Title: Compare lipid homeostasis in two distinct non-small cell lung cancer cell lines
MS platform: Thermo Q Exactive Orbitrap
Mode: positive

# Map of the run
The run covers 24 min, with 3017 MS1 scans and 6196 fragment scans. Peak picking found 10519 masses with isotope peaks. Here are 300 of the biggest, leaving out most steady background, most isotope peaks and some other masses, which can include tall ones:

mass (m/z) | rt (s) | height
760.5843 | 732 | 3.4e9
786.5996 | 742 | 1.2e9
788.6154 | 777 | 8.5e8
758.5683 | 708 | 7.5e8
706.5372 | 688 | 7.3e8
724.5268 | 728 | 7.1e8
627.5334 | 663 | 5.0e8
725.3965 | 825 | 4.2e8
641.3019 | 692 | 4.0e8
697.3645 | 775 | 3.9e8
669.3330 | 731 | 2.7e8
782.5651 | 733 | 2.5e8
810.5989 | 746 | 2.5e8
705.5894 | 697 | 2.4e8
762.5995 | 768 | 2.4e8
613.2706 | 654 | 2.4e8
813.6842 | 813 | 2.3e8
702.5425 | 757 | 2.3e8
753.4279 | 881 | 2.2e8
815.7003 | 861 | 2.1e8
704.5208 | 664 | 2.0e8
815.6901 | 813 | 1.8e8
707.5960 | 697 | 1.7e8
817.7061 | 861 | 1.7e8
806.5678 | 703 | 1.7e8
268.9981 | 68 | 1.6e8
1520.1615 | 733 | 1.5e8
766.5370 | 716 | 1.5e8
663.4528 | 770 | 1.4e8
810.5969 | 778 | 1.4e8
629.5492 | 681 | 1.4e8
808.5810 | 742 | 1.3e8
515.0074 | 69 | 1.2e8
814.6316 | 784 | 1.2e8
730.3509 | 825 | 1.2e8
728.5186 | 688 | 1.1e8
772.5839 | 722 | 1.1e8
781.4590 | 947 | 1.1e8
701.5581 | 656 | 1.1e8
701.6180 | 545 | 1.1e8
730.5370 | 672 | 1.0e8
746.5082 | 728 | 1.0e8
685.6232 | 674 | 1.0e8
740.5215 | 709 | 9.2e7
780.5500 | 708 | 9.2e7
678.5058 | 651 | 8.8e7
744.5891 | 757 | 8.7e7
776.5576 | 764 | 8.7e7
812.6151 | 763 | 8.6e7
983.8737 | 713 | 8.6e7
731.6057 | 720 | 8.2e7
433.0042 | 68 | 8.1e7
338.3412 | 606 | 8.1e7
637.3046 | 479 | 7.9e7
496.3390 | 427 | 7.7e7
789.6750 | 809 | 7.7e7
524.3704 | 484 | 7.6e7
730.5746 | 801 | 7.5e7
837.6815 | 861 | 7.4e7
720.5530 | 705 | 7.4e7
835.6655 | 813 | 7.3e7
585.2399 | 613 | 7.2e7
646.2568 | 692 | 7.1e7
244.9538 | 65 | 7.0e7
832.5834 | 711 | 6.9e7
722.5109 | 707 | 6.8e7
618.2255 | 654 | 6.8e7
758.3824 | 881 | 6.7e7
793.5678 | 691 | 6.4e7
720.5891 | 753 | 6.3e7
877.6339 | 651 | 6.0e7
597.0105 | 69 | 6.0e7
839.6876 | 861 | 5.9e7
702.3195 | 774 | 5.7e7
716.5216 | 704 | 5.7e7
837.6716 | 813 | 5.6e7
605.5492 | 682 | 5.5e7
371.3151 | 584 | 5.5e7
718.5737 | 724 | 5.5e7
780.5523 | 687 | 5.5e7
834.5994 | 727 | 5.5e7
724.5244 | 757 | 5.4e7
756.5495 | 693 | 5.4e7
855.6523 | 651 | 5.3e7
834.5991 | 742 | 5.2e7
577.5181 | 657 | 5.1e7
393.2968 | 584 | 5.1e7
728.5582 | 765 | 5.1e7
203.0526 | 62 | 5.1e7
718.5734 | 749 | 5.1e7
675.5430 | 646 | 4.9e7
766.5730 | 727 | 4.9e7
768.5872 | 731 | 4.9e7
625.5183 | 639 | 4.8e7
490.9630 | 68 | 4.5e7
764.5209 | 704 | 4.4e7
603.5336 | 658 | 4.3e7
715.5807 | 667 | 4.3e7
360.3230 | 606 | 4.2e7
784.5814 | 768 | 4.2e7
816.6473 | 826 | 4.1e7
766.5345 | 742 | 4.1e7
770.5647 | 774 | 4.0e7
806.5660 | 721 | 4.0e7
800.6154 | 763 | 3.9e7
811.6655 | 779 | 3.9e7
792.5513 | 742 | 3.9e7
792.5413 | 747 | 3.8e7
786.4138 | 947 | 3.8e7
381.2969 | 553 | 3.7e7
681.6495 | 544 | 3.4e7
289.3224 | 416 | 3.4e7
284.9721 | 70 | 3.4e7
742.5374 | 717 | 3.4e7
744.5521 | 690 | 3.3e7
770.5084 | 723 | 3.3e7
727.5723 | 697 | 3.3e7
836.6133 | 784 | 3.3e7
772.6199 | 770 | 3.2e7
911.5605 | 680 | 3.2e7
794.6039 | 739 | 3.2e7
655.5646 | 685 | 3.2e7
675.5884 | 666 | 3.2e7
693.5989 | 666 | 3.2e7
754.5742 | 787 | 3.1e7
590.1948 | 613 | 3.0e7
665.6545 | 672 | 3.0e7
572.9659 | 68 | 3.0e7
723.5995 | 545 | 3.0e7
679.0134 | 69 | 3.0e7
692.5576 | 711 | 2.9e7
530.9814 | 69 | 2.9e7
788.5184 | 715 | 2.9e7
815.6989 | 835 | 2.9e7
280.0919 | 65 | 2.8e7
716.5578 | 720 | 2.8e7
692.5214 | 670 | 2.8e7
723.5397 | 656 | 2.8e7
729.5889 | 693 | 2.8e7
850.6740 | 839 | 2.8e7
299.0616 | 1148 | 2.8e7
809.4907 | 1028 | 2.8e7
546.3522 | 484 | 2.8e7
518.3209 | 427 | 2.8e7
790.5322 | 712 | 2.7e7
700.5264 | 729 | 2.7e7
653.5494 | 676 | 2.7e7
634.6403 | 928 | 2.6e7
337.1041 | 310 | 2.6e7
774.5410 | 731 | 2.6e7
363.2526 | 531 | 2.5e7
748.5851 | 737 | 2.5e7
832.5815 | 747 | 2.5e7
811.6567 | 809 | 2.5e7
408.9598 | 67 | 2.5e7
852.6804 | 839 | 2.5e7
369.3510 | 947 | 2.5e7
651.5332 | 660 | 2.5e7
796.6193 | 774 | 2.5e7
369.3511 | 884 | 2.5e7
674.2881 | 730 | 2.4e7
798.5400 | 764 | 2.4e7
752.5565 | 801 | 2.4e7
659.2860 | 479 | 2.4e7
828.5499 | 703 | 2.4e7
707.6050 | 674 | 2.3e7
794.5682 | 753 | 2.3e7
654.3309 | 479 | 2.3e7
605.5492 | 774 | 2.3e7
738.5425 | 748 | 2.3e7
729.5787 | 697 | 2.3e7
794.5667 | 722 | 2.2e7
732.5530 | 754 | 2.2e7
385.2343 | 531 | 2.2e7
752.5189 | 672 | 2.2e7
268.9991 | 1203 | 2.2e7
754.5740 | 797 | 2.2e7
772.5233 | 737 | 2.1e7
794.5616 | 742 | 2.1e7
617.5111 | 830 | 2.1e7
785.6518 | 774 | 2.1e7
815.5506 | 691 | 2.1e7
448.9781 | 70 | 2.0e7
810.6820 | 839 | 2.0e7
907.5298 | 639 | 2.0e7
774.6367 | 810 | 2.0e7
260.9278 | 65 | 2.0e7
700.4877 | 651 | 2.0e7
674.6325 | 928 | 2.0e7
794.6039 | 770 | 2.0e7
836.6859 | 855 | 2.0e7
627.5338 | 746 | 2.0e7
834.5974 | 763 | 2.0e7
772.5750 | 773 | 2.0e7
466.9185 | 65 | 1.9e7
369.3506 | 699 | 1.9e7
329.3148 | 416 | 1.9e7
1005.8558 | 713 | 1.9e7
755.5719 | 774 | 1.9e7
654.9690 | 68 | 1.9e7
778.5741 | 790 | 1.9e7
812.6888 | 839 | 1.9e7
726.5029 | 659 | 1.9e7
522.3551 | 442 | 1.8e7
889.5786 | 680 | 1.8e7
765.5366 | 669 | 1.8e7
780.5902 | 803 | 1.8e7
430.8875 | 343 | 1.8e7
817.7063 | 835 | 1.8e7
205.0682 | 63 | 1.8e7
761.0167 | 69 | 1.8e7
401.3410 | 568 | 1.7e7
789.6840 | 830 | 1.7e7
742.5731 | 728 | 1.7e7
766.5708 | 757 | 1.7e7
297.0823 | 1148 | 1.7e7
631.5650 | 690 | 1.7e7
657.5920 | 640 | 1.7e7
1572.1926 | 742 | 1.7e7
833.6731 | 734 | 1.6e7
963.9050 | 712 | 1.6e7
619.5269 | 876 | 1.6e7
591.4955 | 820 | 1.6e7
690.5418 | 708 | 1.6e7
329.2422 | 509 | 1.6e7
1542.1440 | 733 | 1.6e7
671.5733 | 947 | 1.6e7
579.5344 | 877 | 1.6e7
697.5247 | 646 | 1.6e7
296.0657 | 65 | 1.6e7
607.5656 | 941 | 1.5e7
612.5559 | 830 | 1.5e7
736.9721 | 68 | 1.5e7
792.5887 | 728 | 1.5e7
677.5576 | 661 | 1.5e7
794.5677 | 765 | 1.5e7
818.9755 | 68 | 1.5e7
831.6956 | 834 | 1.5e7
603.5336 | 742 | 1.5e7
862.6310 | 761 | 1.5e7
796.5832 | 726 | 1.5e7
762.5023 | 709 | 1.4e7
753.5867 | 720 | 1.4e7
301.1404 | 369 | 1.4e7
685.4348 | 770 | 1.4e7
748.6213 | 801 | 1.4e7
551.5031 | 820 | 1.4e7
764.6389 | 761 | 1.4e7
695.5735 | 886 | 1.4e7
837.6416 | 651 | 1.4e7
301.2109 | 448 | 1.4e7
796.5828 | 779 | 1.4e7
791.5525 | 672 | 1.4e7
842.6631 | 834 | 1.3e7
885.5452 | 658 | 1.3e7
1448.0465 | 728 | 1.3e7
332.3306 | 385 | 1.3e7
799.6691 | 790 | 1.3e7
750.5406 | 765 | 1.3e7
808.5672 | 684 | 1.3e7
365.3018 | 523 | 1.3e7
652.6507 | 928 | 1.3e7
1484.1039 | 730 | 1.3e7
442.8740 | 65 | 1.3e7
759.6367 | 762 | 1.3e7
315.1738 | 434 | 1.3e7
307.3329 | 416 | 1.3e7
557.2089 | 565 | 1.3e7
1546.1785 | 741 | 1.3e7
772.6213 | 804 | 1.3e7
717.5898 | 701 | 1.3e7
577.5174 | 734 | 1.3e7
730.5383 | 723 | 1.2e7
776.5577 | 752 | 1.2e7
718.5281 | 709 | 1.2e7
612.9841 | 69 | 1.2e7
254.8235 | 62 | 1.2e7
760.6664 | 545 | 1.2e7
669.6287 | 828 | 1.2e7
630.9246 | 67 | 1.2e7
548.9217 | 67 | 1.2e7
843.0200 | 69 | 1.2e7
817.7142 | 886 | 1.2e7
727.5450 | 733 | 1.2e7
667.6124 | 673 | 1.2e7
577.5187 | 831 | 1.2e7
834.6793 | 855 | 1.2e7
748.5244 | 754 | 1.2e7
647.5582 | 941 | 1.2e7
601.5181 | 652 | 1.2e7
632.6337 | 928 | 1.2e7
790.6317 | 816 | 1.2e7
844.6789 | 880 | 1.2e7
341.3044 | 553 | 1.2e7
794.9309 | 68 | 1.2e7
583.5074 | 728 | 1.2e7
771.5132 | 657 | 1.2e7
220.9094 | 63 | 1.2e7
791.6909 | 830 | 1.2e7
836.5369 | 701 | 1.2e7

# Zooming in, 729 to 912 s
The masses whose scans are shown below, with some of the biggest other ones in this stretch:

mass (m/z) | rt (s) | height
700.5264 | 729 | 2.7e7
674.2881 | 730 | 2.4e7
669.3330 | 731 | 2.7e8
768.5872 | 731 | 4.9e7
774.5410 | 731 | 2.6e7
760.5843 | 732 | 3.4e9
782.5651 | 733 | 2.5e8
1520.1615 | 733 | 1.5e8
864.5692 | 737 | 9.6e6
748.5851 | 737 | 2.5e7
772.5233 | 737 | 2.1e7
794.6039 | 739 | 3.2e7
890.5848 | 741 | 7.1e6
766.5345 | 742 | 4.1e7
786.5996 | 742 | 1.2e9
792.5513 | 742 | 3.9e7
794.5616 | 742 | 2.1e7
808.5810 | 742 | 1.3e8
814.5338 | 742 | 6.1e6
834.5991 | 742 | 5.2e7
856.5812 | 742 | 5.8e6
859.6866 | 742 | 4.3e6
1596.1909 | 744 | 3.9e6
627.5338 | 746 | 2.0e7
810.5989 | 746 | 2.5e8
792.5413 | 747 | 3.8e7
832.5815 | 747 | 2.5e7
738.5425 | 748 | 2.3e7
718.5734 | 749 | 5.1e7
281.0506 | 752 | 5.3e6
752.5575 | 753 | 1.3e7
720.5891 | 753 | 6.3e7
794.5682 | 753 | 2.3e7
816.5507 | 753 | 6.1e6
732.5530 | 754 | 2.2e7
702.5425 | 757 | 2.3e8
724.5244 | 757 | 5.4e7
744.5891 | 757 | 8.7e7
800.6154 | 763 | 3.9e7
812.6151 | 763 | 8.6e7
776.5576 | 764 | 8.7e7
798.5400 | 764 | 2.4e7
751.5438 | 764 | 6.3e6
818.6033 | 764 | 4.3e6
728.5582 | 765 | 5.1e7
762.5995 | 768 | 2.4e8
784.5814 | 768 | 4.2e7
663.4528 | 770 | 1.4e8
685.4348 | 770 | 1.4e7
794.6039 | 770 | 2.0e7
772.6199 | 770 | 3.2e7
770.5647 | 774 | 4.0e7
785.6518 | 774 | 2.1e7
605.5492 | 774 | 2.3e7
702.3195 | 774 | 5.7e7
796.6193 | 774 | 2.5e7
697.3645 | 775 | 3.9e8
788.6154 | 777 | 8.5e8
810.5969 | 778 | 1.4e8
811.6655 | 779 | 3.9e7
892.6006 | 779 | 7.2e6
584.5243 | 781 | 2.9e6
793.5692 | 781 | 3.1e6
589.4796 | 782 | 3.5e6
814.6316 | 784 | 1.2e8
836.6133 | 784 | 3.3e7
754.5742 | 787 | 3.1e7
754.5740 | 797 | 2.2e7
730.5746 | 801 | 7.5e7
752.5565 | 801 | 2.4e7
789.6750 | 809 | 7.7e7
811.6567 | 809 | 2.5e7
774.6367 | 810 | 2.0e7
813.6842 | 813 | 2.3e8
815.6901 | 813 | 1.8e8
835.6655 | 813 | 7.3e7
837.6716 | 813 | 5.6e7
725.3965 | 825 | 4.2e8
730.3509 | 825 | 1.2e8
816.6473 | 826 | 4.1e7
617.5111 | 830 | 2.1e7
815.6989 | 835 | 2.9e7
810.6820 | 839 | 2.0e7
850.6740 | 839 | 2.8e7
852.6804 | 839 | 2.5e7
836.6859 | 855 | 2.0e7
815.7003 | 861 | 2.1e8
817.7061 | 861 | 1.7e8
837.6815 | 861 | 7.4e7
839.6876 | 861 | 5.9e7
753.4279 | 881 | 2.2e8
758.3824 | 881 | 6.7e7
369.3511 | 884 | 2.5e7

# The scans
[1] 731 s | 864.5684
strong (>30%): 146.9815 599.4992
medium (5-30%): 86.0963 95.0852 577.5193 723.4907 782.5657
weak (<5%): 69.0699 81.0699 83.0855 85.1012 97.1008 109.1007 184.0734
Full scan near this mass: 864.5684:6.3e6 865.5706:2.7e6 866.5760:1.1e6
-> Small ions: 95.0852 C7H11+, 86.0963 C5H12N+.

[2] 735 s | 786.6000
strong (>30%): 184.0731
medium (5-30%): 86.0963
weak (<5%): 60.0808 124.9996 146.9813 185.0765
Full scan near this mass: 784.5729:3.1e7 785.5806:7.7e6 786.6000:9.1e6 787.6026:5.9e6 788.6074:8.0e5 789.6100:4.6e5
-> Level 3: PC 36:2 | C44H84NO8P | [M+H]+.
Peak assignments: 184.0731 C5H15NO4P+; 124.9996 C2H6O4P+; 86.0963 C5H12N+

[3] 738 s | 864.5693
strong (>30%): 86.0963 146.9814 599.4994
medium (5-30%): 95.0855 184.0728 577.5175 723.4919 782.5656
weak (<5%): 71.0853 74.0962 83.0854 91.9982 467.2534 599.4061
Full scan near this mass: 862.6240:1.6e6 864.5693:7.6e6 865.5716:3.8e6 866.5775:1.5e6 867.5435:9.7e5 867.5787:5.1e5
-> Small ions: 95.0855 C7H11+, 86.0963 C5H12N+.

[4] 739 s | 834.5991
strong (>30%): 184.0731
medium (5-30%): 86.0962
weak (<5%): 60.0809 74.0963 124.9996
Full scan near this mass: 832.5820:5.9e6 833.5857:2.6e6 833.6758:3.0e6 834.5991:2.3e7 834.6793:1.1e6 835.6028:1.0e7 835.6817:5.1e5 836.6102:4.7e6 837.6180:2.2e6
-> Lipid: PC 40:6 (C48H84NO8P, [M+H]+).
Peak assignments: 184.0731 C5H15NO4P+; 124.9996 C2H6O4P+; 86.0962 C5H12N+

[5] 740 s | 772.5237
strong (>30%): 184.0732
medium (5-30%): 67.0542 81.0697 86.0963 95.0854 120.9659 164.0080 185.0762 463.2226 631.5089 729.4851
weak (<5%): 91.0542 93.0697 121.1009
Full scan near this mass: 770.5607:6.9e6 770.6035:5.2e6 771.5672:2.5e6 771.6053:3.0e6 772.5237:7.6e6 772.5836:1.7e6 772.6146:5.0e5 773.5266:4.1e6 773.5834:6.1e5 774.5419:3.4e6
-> Tentative composition C43H76NNaO7P+. (p = 0.76). Class: Glycerophospholipids.
Peak assignments: 631.5089 C39H70NO3P+•; 164.0080 C2H8NNaO4P+; 121.1009 C9H13+; 95.0854 C7H11+; 93.0697 C7H9+; 86.0963 C5H12N+; 81.0697 C6H9+; 67.0542 C5H7+

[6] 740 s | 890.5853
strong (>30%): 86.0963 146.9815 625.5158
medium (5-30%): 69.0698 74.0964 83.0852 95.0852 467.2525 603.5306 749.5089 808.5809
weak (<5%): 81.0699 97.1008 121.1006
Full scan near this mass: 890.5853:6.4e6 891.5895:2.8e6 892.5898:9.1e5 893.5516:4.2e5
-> Small ions: 95.0852 C7H11+, 86.0963 C5H12N+, 83.0852 C6H11+, 74.0964 C4H12N+, 69.0698 C5H9+.

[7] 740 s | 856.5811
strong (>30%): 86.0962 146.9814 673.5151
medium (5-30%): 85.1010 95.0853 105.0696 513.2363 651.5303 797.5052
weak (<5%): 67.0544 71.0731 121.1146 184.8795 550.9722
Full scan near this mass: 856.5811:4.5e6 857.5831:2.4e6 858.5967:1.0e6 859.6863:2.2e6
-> Appears at about the same time as scan 4, and together they fit one molecule, C48H84NO8P, as [M+H]+ there and [M+Na]+ here. The ion is then C48H84NNaO8P+.
Peak assignments: 797.5052 C45H75NaO8P+ (C3H9N lost); 513.2363 C27H39NaO6P+; 146.9814 C2H5NaO4P+; 105.0696 C8H9+; 95.0853 C7H11+; 86.0962 C5H12N+; 85.1010 C6H13+; 67.0544 C5H7+

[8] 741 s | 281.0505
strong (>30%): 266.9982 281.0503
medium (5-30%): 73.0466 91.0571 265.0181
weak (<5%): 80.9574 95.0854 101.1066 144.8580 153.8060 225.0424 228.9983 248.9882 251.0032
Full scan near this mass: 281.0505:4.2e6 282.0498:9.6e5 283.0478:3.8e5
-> Likely siloxane background ion. (p = 0.95)

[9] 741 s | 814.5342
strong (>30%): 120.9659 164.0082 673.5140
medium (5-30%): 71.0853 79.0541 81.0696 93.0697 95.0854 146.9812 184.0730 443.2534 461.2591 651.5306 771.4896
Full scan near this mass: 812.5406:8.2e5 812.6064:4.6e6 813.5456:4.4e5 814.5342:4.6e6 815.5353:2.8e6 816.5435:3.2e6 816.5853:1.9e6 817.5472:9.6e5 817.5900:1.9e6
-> The ion is C45H78NNaO8P+.

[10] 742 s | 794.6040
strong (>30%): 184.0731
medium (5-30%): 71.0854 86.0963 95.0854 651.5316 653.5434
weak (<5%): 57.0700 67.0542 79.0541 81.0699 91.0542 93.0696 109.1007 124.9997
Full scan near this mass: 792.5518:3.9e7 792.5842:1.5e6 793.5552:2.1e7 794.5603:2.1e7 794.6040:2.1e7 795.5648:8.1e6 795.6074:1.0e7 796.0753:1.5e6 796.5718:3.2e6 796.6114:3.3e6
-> Ion C46H85NO7P+, likely [M+H]+ of C46H84NO7P; structure open. (p = 0.92) Class: Glycerophospholipids. The spectrum may be mixed.
Peak assignments: 184.0731 C5H15NO4P+; 95.0854 C7H11+; 91.0542 C7H7+; 86.0963 C5H12N+; 81.0699 C6H9+; 71.0854 C5H11+; 67.0542 C5H7+; 57.0700 C4H9+

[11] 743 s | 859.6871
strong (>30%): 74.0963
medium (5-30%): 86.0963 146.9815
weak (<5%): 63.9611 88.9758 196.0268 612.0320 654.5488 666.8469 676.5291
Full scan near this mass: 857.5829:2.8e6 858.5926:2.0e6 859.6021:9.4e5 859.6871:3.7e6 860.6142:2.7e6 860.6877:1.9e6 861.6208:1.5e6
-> Small ions: 86.0963 C5H12N+, 74.0963 C4H12N+.

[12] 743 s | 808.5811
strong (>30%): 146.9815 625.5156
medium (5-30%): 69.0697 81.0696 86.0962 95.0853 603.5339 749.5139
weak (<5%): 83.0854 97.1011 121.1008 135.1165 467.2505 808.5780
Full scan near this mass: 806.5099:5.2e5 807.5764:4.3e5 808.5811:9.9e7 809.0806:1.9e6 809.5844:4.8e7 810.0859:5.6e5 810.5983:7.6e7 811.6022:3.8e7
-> Elutes with scan 2, and the two masses fit one molecule, C44H84NO8P, as [M+H]+ there and [M+Na]+ here. That would make the ion C44H84NNaO8P+.
Peak assignments: 808.5780 C44H84NNaO8P+ (precursor); 603.5339 C39H71O4+; 146.9815 C2H5NaO4P+; 135.1165 C10H15+; 121.1008 C9H13+; 97.1011 C7H13+; 95.0853 C7H11+; 86.0962 C5H12N+; 83.0854 C6H11+; 81.0696 C6H9+; 69.0697 C5H9+

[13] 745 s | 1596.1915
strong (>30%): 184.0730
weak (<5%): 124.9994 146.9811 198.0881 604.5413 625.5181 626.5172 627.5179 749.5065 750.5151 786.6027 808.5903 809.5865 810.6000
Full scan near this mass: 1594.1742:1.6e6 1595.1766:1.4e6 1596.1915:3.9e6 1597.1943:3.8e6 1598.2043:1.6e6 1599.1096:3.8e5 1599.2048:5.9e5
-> Tentative composition C90H169N2O16P2+.
Peak assignments: 184.0730 C5H15NO4P+; 124.9994 C2H6O4P+

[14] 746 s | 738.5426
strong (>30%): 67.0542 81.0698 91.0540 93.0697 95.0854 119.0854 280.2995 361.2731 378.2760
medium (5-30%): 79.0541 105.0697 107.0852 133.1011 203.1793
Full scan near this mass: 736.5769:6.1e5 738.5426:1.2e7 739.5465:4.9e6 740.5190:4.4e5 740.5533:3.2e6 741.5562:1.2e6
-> Tentative composition C42H77NO7P+. (p = 0.85). Class: Glycerophospholipids.
Peak assignments: 378.2760 C19H41NO4P+; 361.2731 C23H37O3+; 280.2995 C19H38N+; 203.1793 C15H23+; 133.1011 C10H13+; 119.0854 C9H11+; 107.0852 C8H11+; 105.0697 C8H9+; 95.0854 C7H11+; 93.0697 C7H9+; 91.0540 C7H7+; 81.0698 C6H9+; 79.0541 C6H7+; 67.0542 C5H7+

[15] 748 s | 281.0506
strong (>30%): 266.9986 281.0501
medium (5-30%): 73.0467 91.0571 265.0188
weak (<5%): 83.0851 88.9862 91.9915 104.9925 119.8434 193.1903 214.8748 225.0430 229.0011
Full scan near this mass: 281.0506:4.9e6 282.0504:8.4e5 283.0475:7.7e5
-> Likely siloxane background ion. (p = 0.95)

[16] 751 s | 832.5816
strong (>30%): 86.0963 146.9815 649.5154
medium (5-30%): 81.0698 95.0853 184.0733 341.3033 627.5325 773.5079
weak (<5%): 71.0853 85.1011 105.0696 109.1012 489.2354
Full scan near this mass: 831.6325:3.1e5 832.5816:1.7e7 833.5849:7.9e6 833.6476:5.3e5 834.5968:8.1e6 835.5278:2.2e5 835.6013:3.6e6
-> Ion C46H84NNaO8P+, likely [M+Na]+ of C46H84NO8P; structure open. (p = 0.83).
Peak assignments: 773.5079 C43H75NaO8P+ (C3H9N lost); 341.3033 C21H41O3+; 146.9815 C2H5NaO4P+; 105.0696 C8H9+; 95.0853 C7H11+; 86.0963 C5H12N+; 85.1011 C6H13+; 81.0698 C6H9+; 71.0853 C5H11+

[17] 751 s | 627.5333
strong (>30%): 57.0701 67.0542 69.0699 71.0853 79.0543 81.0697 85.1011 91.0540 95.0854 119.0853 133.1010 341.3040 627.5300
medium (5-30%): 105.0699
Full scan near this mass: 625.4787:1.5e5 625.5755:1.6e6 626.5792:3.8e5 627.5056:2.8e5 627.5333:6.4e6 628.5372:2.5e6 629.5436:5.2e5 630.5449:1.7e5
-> Tentative composition C41H71O4+. (p = 0.51).
Peak assignments: 627.5300 C41H71O4+ (precursor); 341.3040 C21H41O3+; 133.1010 C10H13+; 119.0853 C9H11+; 105.0699 C8H9+; 95.0854 C7H11+; 91.0540 C7H7+; 85.1011 C6H13+; 81.0697 C6H9+; 79.0543 C6H7+; 71.0853 C5H11+; 69.0699 C5H9+; 67.0542 C5H7+; 57.0701 C4H9+

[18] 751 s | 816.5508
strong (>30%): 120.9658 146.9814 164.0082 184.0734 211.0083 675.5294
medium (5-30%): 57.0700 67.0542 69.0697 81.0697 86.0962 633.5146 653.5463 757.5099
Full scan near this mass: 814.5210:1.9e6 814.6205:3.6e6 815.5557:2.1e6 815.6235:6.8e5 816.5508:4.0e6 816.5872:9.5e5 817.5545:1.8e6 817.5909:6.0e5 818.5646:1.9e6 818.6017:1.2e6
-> Tentative composition C45H80NNaO8P+. (p = 0.52).
Peak assignments: 757.5099 C43H75NaO7P+ (C2H5NO lost); 164.0082 C2H8NNaO4P+; 146.9814 C2H5NaO4P+; 86.0962 C5H12N+; 81.0697 C6H9+; 69.0697 C5H9+; 67.0542 C5H7+; 57.0700 C4H9+

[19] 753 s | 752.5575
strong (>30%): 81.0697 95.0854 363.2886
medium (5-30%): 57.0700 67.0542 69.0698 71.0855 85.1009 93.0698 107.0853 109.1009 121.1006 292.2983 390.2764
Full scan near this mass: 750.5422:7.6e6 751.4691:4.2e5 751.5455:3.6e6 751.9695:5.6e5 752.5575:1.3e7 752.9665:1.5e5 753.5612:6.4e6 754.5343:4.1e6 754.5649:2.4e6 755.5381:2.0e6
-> Probably PE O-38:5, C43H78NO7P, as [M+H]+. (p = 0.85).
Peak assignments: 390.2764 C20H41NO4P+; 363.2886 C23H39O3+; 292.2983 C20H38N+; 121.1006 C9H13+; 109.1009 C8H13+; 107.0853 C8H11+; 95.0854 C7H11+; 93.0698 C7H9+; 85.1009 C6H13+; 81.0697 C6H9+; 71.0855 C5H11+; 69.0698 C5H9+; 67.0542 C5H7+; 57.0700 C4H9+

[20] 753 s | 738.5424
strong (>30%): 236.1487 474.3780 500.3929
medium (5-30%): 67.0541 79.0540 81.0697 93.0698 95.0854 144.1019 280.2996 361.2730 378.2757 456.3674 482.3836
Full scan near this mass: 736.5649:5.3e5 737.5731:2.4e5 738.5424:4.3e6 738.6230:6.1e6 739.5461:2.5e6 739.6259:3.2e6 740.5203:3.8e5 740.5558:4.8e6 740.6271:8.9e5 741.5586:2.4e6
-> Tentative composition C42H77NO7P+. The spectrum may be mixed.

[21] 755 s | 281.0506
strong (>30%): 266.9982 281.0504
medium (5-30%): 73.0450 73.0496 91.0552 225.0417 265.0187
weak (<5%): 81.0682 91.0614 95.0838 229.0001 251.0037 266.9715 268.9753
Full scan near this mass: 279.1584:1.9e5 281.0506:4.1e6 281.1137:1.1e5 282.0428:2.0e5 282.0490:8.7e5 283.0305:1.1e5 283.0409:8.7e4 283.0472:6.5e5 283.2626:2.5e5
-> Likely siloxane background ion. (p = 0.95)

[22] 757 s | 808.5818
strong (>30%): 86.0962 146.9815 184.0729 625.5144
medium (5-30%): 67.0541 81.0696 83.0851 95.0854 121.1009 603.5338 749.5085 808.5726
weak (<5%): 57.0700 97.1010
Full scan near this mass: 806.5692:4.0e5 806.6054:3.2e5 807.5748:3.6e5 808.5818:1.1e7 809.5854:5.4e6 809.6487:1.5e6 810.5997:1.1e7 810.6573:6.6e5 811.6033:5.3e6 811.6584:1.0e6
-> This mass peaks at the same time as that of scan 2, and together they fit one molecule, C44H84NO8P, as [M+H]+ there and [M+Na]+ here. So this ion is probably C44H84NNaO8P+.
Peak assignments: 808.5726 C44H84NNaO8P+ (precursor); 749.5085 C41H75NaO8P+ (C3H9N lost); 603.5338 C39H71O4+; 146.9815 C2H5NaO4P+; 121.1009 C9H13+; 97.1010 C7H13+; 95.0854 C7H11+; 86.0962 C5H12N+; 83.0851 C6H11+; 81.0696 C6H9+; 67.0541 C5H7+; 57.0700 C4H9+

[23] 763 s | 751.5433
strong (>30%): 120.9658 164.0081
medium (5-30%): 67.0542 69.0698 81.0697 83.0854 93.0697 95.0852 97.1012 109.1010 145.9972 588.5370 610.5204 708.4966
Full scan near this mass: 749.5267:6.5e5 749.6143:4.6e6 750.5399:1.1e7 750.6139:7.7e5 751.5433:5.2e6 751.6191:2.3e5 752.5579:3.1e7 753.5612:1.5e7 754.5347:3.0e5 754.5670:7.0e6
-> Small ions: 109.1010 C8H13+, 97.1012 C7H13+, 95.0852 C7H11+, 93.0697 C7H9+, 83.0854 C6H11+, 81.0697 C6H9+, 69.0698 C5H9+, 67.0542 C5H7+.

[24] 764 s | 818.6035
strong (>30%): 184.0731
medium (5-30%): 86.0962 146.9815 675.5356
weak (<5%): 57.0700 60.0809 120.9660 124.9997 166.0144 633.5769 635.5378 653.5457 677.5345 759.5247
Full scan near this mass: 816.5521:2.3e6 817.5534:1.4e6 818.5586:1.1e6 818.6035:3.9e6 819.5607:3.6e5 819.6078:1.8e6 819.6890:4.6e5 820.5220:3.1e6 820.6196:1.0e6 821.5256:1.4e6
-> Ion C48H85NO7P+, likely [M+H]+ of C48H84NO7P; structure open. (p = 0.86). Class: Glycerophospholipids.
Peak assignments: 675.5356 C45H71O4+; 184.0731 C5H15NO4P+; 86.0962 C5H12N+

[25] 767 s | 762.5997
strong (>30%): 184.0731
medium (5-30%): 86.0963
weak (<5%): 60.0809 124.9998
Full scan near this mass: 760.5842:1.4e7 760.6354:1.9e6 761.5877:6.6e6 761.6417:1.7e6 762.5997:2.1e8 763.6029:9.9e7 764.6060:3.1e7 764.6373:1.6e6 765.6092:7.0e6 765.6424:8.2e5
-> [M+H]+ of PC 34:0, C42H84NO8P. (p = 0.94).
Peak assignments: 184.0731 C5H15NO4P+; 86.0963 C5H12N+

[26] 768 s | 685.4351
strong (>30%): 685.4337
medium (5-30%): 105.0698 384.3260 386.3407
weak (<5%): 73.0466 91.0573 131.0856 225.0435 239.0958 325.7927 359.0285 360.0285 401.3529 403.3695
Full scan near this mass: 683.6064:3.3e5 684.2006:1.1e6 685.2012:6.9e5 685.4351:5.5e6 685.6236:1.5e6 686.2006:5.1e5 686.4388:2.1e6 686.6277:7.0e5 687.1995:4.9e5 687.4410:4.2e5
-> The ion is C42H63NaO4P+. This ion alone may not settle the call.

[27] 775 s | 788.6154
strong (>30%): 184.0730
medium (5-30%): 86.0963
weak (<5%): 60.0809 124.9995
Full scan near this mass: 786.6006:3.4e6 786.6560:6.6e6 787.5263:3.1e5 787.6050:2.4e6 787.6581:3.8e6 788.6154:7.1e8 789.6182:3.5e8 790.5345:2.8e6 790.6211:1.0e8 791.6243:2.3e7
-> [M+H]+ of PC 36:1, C44H86NO8P. (p = 0.96).
Peak assignments: 184.0730 C5H15NO4P+; 86.0963 C5H12N+

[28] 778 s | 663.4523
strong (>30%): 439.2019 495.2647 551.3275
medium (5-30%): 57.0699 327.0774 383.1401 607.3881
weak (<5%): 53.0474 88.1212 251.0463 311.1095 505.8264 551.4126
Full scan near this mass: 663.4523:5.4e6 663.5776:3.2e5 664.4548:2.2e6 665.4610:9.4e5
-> [M+H]+, C42H63O4P, CC(C)(C)c1ccc(OP(=O)(Oc2ccc(C(C)(C)C)cc2C(C)(C)C)Oc2ccc(C(C)(C)C)cc2C(C)(C)C)c(C(C)(C)C)c1, Tris(2,4-di-tert-butylphenyl)phosphate [level 2]. Compound class: Organic acids and derivatives > Organic phosphoric acids and derivatives.
Peak assignments: 607.3881 C38H56O4P+ (C4H8 lost); 551.3275 C34H48O4P+; 495.2647 C30H40O4P+; 439.2019 C26H32O4P+; 383.1401 C22H24O4P+

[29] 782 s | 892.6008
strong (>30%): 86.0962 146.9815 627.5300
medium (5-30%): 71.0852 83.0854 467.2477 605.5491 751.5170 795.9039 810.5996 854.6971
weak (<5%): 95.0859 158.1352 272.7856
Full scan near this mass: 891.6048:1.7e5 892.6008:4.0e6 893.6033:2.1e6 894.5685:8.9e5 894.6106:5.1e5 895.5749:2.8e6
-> Small ions: 86.0962 C5H12N+, 83.0854 C6H11+, 71.0852 C5H11+. Often a marker: 86.0962 (leucine or isoleucine immonium); isomers are possible.

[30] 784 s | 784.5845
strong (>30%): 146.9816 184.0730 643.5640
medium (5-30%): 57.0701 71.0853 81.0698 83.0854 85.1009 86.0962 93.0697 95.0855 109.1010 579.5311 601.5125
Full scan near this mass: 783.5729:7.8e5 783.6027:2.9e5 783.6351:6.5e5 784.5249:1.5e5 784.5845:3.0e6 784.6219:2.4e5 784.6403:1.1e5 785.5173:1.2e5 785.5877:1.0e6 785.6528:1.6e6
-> This mass peaks at the same time as that of scan 25, and together they fit one molecule, C42H84NO8P, as [M+H]+ there and [M+Na]+ here. Going by this scan only: Tentative composition C44H83NO8P+. (p = 0.85). Class: Glycerophospholipids. This scan alone may not settle the call.
Peak assignments: 643.5640 C42H75O4+; 184.0730 C5H15NO4P+; 109.1010 C8H13+; 95.0855 C7H11+; 93.0697 C7H9+; 86.0962 C5H12N+; 85.1009 C6H13+; 83.0854 C6H11+; 81.0698 C6H9+; 71.0853 C5H11+; 57.0701 C4H9+

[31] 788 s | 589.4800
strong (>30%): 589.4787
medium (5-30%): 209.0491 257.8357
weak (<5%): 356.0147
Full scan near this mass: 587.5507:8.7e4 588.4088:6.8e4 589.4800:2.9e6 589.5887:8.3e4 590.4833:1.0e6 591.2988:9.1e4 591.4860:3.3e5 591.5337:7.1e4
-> The ion is C35H66NaO5+. This ion alone may not settle the call.

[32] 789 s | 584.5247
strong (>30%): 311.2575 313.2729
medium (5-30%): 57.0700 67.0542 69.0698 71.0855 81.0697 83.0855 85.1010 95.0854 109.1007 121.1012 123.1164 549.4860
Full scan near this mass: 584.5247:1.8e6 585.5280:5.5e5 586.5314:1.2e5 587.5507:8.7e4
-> DG 16:0_16:1, C35H66O5, [M+NH4]+; diacylglycerol by its class-specific fragments.
Peak assignments: 549.4860 C35H65O4+ (H2O + NH3 lost); 313.2729 C19H37O3+; 311.2575 C19H35O3+; 123.1164 C9H15+; 121.1012 C9H13+; 109.1007 C8H13+; 95.0854 C7H11+; 85.1010 C6H13+; 83.0855 C6H11+; 81.0697 C6H9+; 71.0855 C5H11+; 69.0698 C5H9+; 67.0542 C5H7+; 57.0700 C4H9+

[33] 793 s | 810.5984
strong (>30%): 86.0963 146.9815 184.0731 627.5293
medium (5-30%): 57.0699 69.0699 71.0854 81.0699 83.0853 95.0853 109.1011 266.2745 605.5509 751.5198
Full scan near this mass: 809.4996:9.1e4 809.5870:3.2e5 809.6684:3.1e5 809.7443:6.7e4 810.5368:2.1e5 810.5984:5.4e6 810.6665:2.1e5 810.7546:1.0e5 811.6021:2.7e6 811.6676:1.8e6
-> This mass peaks at the same time as that of scan 27, and the two masses fit one molecule, C44H86NO8P, as [M+H]+ there and [M+Na]+ here. Probably PC 36:1, C44H86NO8P, as [M+Na]+. This ion alone may not settle the call. (p = 0.84).
Peak assignments: 627.5293 C39H72NaO4+; 605.5509 C39H73O4+; 146.9815 C2H5NaO4P+; 109.1011 C8H13+; 95.0853 C7H11+; 86.0963 C5H12N+; 83.0853 C6H11+; 81.0699 C6H9+; 71.0854 C5H11+; 69.0699 C5H9+; 57.0699 C4H9+

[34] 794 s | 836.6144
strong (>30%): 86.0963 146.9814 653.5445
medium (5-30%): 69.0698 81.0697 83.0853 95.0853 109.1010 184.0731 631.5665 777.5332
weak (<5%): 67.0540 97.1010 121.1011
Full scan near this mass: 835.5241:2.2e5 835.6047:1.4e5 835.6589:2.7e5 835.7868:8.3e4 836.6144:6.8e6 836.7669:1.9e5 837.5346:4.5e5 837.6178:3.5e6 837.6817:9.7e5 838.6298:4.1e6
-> Ion C46H88NNaO8P+, likely [M+Na]+ of C46H88NO8P; structure open. (p = 0.87). Class: Glycerophospholipids.
Peak assignments: 631.5665 C41H75O4+; 146.9814 C2H5NaO4P+; 121.1011 C9H13+; 109.1010 C8H13+; 95.0853 C7H11+; 86.0963 C5H12N+; 83.0853 C6H11+; 81.0697 C6H9+; 69.0698 C5H9+

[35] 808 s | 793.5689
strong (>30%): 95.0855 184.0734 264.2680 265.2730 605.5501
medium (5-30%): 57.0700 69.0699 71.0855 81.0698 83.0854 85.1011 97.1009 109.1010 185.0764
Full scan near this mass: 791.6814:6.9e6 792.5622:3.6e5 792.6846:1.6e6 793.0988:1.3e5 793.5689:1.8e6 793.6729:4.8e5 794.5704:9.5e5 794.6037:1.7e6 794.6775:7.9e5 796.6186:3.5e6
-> Small ions: 109.1010 C8H13+, 97.1009 C7H13+, 95.0855 C7H11+, 85.1011 C6H13+, 83.0854 C6H11+, 81.0698 C6H9+, 71.0855 C5H11+, 69.0699 C5H9+, 57.0700 C4H9+.

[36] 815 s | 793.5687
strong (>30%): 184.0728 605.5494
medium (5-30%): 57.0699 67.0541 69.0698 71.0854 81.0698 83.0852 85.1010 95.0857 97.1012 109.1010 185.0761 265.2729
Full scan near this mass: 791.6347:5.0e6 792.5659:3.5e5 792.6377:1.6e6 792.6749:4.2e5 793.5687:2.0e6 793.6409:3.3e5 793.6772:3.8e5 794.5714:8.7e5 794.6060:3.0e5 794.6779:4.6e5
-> Small ions: 109.1010 C8H13+, 97.1012 C7H13+, 95.0857 C7H11+, 85.1010 C6H13+, 83.0852 C6H11+, 81.0698 C6H9+, 71.0854 C5H11+, 69.0698 C5H9+, 67.0541 C5H7+, 57.0699 C4H9+.

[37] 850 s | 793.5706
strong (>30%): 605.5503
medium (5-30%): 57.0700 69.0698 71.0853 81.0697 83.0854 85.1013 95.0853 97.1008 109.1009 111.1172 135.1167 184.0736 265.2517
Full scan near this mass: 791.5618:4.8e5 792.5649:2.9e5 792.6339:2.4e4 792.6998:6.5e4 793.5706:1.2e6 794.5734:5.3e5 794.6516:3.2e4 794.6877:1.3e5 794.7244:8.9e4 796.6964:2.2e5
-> The ion is C44H83NaO8P+. This ion alone may not settle the call. (p = 0.97).
Peak assignments: 605.5503 C39H73O4+; 265.2517 C18H33O+; 135.1167 C10H15+; 111.1172 C8H15+; 109.1009 C8H13+; 97.1008 C7H13+; 95.0853 C7H11+; 85.1013 C6H13+; 83.0854 C6H11+; 81.0697 C6H9+; 71.0853 C5H11+; 69.0698 C5H9+; 57.0700 C4H9+

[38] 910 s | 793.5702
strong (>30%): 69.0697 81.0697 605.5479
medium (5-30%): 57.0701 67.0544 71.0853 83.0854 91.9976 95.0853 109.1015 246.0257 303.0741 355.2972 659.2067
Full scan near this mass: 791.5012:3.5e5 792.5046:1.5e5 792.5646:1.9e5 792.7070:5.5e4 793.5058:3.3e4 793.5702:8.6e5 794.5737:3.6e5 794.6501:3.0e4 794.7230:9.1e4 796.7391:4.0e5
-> Small ions: 109.1015 C8H13+, 95.0853 C7H11+, 83.0854 C6H11+, 81.0697 C6H9+, 71.0853 C5H11+, 69.0697 C5H9+, 67.0544 C5H7+, 57.0701 C4H9+.

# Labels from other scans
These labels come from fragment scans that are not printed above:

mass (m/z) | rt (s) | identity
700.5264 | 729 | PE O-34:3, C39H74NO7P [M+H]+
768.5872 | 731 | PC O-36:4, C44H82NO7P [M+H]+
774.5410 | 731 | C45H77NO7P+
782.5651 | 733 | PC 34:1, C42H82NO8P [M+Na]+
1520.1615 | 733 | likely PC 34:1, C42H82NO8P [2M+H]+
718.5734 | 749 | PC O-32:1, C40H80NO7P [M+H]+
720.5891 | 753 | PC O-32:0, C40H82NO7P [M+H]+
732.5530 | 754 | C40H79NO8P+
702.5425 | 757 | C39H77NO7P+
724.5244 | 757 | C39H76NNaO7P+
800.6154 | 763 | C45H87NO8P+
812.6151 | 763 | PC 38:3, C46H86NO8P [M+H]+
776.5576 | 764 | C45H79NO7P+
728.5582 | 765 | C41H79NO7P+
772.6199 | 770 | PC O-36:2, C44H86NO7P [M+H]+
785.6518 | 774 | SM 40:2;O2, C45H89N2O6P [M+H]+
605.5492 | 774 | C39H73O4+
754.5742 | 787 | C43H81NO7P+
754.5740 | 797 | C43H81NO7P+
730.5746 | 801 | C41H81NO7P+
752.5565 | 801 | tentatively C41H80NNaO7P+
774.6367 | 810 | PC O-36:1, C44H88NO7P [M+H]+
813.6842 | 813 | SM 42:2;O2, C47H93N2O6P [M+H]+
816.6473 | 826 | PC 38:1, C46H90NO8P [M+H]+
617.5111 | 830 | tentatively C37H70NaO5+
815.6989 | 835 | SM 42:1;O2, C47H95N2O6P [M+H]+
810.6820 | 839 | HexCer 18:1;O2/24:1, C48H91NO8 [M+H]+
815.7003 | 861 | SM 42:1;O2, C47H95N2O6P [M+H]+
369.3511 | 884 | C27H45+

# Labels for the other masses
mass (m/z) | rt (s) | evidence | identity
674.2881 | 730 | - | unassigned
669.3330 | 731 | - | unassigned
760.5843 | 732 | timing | probably [M+H]+ of the molecule that gives 782.5651 (PC 34:1)
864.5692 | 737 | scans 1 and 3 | unassigned
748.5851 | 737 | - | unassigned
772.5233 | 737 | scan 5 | tentatively C43H76NNaO7P+
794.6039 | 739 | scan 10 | probably C46H84NO7P [M+H]+ (the spectrum may be mixed)
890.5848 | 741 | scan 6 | unassigned
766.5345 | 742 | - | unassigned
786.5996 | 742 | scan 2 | PC 36:2, C44H84NO8P [M+H]+
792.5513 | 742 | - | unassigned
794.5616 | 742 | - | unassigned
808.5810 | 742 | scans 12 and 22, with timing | probably [M+Na]+ of the molecule that gives 786.5996 (PC 36:2)
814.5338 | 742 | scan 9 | probably C45H78NNaO8P+
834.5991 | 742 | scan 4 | PC 40:6, C48H84NO8P [M+H]+
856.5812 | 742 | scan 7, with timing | probably [M+Na]+ of the molecule that gives 834.5991 (PC 40:6)
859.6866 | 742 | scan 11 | unassigned
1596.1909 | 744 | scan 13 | tentatively C90H169N2O16P2+
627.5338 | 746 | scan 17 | tentatively C41H71O4+
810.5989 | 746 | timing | probably [M+H]+ of the molecule that gives 832.5815 (C46H84NO8P)
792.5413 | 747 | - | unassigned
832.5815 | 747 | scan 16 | probably C46H84NO8P [M+Na]+
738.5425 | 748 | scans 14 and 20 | tentatively C42H77NO7P+
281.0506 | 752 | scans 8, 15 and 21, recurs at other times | probably a siloxane background ion (perhaps background, or a peak's tail)
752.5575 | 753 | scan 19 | likely PE O-38:5, C43H78NO7P [M+H]+
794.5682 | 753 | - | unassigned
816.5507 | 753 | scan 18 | tentatively C45H80NNaO8P+
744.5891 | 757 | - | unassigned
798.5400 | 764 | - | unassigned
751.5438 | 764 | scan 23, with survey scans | probably an isotope peak of 750.5406
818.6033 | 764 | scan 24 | probably C48H84NO7P [M+H]+
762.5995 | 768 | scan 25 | PC 34:0, C42H84NO8P [M+H]+
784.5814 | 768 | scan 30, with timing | tentatively C44H83NO8P+, though it may just be [M+Na]+ of the molecule that gives 762.5995 (PC 34:0)
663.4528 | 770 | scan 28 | putatively Tris(2,4-di-tert-butylphenyl)phosphate, C42H63O4P [M+H]+, usually a lab contaminant
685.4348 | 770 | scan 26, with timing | probably [M+Na]+ of the molecule that gives 663.4528 (putatively Tris(2,4-di-tert-butylphenyl)phosphate), usually a lab contaminant
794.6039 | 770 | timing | probably [M+Na]+ of the molecule that gives 772.6199 (PC O-36:2)
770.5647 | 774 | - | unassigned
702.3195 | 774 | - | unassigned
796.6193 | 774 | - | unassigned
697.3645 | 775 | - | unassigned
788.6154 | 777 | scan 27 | PC 36:1, C44H86NO8P [M+H]+
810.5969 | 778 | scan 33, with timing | probably [M+Na]+ of the molecule that gives 788.6154 (PC 36:1)
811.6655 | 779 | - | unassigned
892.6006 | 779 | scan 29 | unassigned
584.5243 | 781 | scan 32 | DG 16:0_16:1, C35H66O5 [M+NH4]+
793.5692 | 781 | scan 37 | probably C44H83NaO8P+
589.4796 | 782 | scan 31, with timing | probably [M+Na]+ of the molecule that gives 584.5243 (DG 16:0_16:1)
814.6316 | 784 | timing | probably [M+H]+ of the molecule that gives 836.6133 (C46H88NO8P)
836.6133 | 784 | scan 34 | probably C46H88NO8P [M+Na]+
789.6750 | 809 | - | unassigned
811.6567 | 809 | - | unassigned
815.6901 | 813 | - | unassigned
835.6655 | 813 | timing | probably [M+Na]+ of the molecule that gives 813.6842 (SM 42:2;O2)
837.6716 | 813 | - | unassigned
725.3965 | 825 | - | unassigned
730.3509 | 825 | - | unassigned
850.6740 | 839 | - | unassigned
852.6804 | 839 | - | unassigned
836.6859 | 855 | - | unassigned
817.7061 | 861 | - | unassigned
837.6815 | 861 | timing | probably [M+Na]+ of the molecule that gives 815.7003 (SM 42:1;O2)
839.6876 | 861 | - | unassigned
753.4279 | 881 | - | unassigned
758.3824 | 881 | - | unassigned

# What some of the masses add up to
- At 733 s, 2 masses probably come from one molecule, PC 34:1 (C42H82NO8P): 782.5651 [M+Na]+ and 760.5843 [M+H]+.
- At 742 s, 2 masses probably come from one molecule, PC 36:2 (C44H84NO8P): 786.5996 [M+H]+ and 808.5810 [M+Na]+.
- At 742 s, 2 masses probably come from one molecule, PC 40:6 (C48H84NO8P): 834.5991 [M+H]+ and 856.5812 [M+Na]+.
- At 747 s, 2 masses probably come from one molecule, C46H84NO8P: 832.5815 [M+Na]+ and 810.5989 [M+H]+.
- At 770 s, 2 masses probably come from one molecule, putatively Tris(2,4-di-tert-butylphenyl)phosphate (C42H63O4P), usually a lab contaminant: 663.4528 [M+H]+ and 685.4348 [M+Na]+.
- At 770 s, 2 masses probably come from one molecule, PC O-36:2 (C44H86NO7P): 772.6199 [M+H]+ and 794.6039 [M+Na]+.
- At 777 s, 2 masses probably come from one molecule, PC 36:1 (C44H86NO8P): 788.6154 [M+H]+ and 810.5969 [M+Na]+.
- At 781 s, 2 masses probably come from one molecule, DG 16:0_16:1 (C35H66O5): 584.5243 [M+NH4]+ and 589.4796 [M+Na]+.
- At 784 s, 2 masses probably come from one molecule, C46H88NO8P: 836.6133 [M+Na]+ and 814.6316 [M+H]+.
- At 813 s, 2 masses probably come from one molecule, SM 42:2;O2 (C47H93N2O6P): 813.6842 [M+H]+ and 835.6655 [M+Na]+.
- At 861 s, 2 masses probably come from one molecule, SM 42:1;O2 (C47H95N2O6P): 815.7003 [M+H]+ and 837.6815 [M+Na]+.